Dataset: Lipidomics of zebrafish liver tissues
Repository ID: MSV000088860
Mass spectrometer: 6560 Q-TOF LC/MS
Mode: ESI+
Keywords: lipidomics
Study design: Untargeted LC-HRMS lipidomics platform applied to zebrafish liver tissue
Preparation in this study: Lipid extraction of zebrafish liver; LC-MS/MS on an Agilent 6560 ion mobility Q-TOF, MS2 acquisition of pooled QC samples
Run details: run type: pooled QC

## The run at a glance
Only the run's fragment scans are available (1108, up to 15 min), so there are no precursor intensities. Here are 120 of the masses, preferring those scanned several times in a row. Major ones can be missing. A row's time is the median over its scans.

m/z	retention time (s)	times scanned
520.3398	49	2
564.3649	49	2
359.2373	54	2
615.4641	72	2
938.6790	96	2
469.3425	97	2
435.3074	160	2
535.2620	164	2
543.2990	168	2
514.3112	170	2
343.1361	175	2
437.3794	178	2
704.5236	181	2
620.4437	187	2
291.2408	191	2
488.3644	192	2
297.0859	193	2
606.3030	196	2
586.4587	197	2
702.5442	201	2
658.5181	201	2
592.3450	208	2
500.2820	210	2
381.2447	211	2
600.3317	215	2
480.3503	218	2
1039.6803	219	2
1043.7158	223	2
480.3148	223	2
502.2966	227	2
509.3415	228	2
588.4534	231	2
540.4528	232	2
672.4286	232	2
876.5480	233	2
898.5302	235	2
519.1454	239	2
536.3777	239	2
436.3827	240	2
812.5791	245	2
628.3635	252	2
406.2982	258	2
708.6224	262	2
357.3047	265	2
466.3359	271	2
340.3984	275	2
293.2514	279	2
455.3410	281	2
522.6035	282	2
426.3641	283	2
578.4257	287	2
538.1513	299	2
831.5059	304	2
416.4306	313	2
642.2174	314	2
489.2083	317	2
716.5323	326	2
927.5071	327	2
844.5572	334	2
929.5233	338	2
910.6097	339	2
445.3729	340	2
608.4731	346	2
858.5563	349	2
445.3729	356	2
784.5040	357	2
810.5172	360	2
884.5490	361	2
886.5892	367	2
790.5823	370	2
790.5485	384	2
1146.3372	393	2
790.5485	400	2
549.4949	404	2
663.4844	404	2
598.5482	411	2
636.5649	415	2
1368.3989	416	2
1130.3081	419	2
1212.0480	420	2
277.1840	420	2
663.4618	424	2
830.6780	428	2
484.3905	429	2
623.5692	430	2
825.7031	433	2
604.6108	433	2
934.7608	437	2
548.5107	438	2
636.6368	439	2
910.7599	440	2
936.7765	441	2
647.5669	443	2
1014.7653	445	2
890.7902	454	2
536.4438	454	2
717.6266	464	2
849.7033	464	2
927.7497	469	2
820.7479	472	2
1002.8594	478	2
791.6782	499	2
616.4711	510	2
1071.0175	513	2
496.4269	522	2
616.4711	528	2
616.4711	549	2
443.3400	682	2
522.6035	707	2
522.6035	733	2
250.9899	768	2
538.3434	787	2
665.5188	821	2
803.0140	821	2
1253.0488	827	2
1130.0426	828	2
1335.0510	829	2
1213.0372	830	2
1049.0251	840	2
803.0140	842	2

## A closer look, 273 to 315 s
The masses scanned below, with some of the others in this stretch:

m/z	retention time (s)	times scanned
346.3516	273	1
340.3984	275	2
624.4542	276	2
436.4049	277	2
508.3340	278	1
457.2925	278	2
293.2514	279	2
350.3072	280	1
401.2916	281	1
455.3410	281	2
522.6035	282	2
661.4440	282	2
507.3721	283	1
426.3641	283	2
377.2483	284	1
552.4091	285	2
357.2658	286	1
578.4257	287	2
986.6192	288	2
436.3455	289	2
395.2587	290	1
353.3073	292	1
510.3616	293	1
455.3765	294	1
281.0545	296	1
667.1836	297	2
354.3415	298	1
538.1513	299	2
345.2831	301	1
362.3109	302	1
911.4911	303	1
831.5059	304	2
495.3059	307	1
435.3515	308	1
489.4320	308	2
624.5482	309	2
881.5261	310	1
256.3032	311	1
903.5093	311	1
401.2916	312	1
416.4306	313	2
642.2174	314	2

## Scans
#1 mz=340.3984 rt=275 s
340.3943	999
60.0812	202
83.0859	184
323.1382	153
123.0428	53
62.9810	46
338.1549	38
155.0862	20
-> Fragments with one fitting formula: 83.0859 C6H11+, 60.0812 C3H10N+.

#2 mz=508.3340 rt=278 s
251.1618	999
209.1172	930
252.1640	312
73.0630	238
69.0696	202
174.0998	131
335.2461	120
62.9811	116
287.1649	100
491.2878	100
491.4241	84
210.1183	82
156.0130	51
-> The ion is C28H46NO7+. A better scan would help confirm this.

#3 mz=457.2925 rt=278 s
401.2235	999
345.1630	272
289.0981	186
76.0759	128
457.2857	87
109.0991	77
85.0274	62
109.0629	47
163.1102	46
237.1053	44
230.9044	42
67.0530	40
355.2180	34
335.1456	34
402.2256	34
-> Tentative composition C28H42O3P+. Confidence 0.71.
Annotated peaks:
  289.0981 C16H18O3P+ loss of C12H24
  345.1630 C20H26O3P+ loss of C8H16
  401.2235 C24H34O3P+ loss of C4H8
  457.2857 precursor
Candidates for C28H41O3P [M+H]+, with the chance of each:
  CC(C)(C)c1cc(C(C)(C)C)c2op(O)oc3c(C(C)(C)C)cc(C(C)(C)C)cc3c2c1 27%
  not listed 73%

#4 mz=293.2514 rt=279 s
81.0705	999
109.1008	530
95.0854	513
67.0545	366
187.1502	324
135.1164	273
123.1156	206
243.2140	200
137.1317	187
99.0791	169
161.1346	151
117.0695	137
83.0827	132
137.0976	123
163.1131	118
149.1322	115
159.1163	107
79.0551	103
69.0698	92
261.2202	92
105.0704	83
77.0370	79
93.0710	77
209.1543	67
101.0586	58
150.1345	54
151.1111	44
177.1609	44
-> Tentatively the lipid FA 18:3 methyl ester (C19H32O2, [M+H]+). Confidence 0.56.
Annotated peaks:
  67.0545 C5H7+
  69.0698 C5H9+
  79.0551 C6H7+
  81.0705 C6H9+
  95.0854 C7H11+ loss of C12H22O2
  101.0586 C5H9O2+ loss of C14H24
  105.0704 C8H9+ loss of C11H24O2
  109.1008 C8H13+ loss of C11H20O2
  117.0695 C9H9+
  123.1156 C9H15+ loss of C10H18O2
  135.1164 C10H15+ loss of C9H18O2
  137.1317 C10H17+ loss of C9H16O2
  149.1322 C11H17+ loss of C8H16O2
  151.1111 C10H15O+ loss of C9H18O
  159.1163 C12H15+
  209.1543 C13H21O2+ loss of C6H12
  261.2202 C18H29O+ loss of CH4O

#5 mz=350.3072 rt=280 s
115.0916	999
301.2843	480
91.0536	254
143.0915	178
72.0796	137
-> Fragments with one fitting formula: 91.0536 C7H7+, 72.0796 C4H10N+.

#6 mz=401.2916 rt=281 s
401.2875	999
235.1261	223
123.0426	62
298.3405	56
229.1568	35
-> Tentative composition C20H42NaO6+. Another ion of the same compound would help confirm this.

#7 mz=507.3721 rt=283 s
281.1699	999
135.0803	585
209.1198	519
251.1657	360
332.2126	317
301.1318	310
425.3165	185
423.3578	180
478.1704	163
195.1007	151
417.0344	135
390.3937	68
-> Tentative composition C28H52NaO6+. A better scan would help confirm this.

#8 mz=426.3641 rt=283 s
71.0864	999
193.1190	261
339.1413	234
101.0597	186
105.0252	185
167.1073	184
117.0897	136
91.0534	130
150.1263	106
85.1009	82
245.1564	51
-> Tentative composition C25H48NO4+. A better scan would help confirm this. Confidence 0.68.
Annotated peaks:
  71.0864 C5H11+
  85.1009 C6H13+
  91.0534 C7H7+
  101.0597 C5H9O2+
  167.1073 C10H15O2+

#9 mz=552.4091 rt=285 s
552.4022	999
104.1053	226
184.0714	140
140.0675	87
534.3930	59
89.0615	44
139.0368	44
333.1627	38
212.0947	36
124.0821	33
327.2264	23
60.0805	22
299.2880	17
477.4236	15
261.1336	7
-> The ion is C28H59NO7P+. A better scan would help confirm this.

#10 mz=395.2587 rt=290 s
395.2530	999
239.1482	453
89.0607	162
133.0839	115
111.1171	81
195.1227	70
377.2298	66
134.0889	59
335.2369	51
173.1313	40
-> Tentative composition C19H40O6P+.

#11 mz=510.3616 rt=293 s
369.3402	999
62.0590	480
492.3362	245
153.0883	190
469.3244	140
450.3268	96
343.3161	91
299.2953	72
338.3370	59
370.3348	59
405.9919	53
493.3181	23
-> The ion is C25H53NO7P+. A better scan would help confirm this.

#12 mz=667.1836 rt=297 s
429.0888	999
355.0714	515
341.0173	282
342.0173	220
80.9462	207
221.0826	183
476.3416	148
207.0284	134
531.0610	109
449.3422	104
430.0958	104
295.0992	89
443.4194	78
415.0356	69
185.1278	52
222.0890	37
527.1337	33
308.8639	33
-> Likely siloxane background ion. Confidence 0.95.

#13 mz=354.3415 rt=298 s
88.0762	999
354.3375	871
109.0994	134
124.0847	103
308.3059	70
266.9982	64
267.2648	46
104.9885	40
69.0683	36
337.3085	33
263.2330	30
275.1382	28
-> Ion C22H44NO2+, likely [M+H]+ of C22H43NO2; structure open. A better scan would help confirm this. Confidence 0.78.
Annotated peaks:
  88.0762 C4H10NO+
  354.3375 precursor

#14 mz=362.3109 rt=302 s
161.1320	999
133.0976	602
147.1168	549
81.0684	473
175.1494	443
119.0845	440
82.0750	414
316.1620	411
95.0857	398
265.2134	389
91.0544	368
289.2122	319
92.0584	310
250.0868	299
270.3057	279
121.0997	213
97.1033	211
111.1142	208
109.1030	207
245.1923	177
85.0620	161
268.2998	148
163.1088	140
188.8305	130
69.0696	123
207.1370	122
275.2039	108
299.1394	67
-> The ion is C23H40NO2+. A better scan would help confirm this.

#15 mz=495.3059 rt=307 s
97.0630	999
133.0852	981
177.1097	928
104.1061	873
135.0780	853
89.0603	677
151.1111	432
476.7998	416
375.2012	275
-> Tentative composition C29H45NaO3P+. Another ion of the same compound would help confirm this.

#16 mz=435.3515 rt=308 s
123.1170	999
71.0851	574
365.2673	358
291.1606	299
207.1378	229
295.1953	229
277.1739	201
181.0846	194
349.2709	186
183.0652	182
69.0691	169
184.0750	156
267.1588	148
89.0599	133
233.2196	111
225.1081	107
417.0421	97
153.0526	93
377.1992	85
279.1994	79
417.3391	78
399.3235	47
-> Tentative composition C27H47O4+. Confidence 0.61.
Annotated peaks:
  69.0691 C5H9+
  71.0851 C5H11+
  123.1170 C9H15+
  181.0846 C10H13O3+
  183.0652 C9H11O4+
  207.1378 C13H19O2+
  267.1588 C15H23O4+ loss of C12H24
  365.2673 C22H37O4+ loss of C5H10
  399.3235 C27H43O2+ loss of 2 H2O

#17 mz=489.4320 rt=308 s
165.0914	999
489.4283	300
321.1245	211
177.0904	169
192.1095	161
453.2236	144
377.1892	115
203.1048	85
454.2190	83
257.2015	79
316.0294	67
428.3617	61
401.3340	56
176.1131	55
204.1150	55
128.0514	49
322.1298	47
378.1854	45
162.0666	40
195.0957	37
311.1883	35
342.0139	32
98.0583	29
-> Tentative formulas, best first: C32H57O3+ 0.17.

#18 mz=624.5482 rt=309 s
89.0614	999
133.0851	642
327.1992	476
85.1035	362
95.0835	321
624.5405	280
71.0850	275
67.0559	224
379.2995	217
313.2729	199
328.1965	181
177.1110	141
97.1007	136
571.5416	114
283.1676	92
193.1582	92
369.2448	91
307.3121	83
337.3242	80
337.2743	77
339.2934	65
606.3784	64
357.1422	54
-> Fragments with one fitting formula: 97.1007 C7H13+, 71.0850 C5H11+.

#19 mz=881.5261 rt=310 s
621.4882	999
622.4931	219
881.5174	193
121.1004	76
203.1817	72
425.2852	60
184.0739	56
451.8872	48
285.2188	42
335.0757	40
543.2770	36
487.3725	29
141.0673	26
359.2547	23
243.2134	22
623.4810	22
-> Tentatively the lipid PI 38:7 (C47H77O13P, [M+H]+). Confidence 0.50.
Annotated peaks:
  121.1004 C9H13+
  335.0757 C16H15O8+
  425.2852 C31H37O+
  881.5174 precursor

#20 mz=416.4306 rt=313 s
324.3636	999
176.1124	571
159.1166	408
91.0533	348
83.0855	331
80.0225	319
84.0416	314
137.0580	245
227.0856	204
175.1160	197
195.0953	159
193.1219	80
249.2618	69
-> The ion is C29H54N+. A better scan would help confirm this. Confidence 0.90.
Annotated peaks:
  83.0855 C6H11+
  91.0533 C7H7+
  159.1166 C12H15+
  324.3636 C22H46N+ loss of C7H8
Candidates, with the chance of each:
  benzyl-icosyl-dimethylazanium, CCCCCCCCCCCCCCCCCCCC[N+](C)(C)Cc1ccccc1 as [M]+ 39%
  N-benzyldocosan-1-amine, CCCCCCCCCCCCCCCCCCCCCCNCc1ccccc1 as [M+H]+ 4%
  not listed 57%

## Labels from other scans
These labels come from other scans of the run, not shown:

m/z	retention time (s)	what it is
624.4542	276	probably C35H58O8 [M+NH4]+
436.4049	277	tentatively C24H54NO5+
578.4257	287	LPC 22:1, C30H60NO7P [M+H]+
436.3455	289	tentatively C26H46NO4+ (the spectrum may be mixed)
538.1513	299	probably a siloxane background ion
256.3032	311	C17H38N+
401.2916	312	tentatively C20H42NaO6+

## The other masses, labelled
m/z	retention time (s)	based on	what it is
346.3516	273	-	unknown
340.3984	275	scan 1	unknown
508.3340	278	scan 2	probably C28H46NO7+
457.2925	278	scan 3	tentatively C28H42O3P+
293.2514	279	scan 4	tentatively FA 18:3 methyl ester, C19H32O2 [M+H]+
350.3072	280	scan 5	unknown
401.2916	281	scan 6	tentatively C20H42NaO6+
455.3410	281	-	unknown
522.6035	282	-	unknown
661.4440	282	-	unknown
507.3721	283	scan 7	tentatively C28H52NaO6+
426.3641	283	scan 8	tentatively C25H48NO4+
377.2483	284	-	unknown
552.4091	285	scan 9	probably C28H59NO7P+
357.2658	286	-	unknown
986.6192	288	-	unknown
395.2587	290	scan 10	tentatively C19H40O6P+
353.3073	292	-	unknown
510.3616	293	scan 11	probably C25H53NO7P+
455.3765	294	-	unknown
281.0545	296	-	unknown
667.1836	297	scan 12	probably a siloxane background ion
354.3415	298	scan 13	probably C22H43NO2 [M+H]+
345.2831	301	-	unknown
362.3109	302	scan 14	probably C23H40NO2+
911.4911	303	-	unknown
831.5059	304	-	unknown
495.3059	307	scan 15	tentatively C29H45NaO3P+
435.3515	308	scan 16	tentatively C27H47O4+
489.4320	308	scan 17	unknown
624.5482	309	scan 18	unknown
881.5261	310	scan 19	tentatively PI 38:7, C47H77O13P [M+H]+
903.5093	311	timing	probably [M+Na]+ of the molecule that gives 881.5261 (tentatively PI 38:7)
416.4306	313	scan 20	probably C29H54N+
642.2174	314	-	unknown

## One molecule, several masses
- At 310 s, 2 masses probably come from one molecule, tentatively PI 38:7 (C47H77O13P): 881.5261 [M+H]+ and 903.5093 [M+Na]+.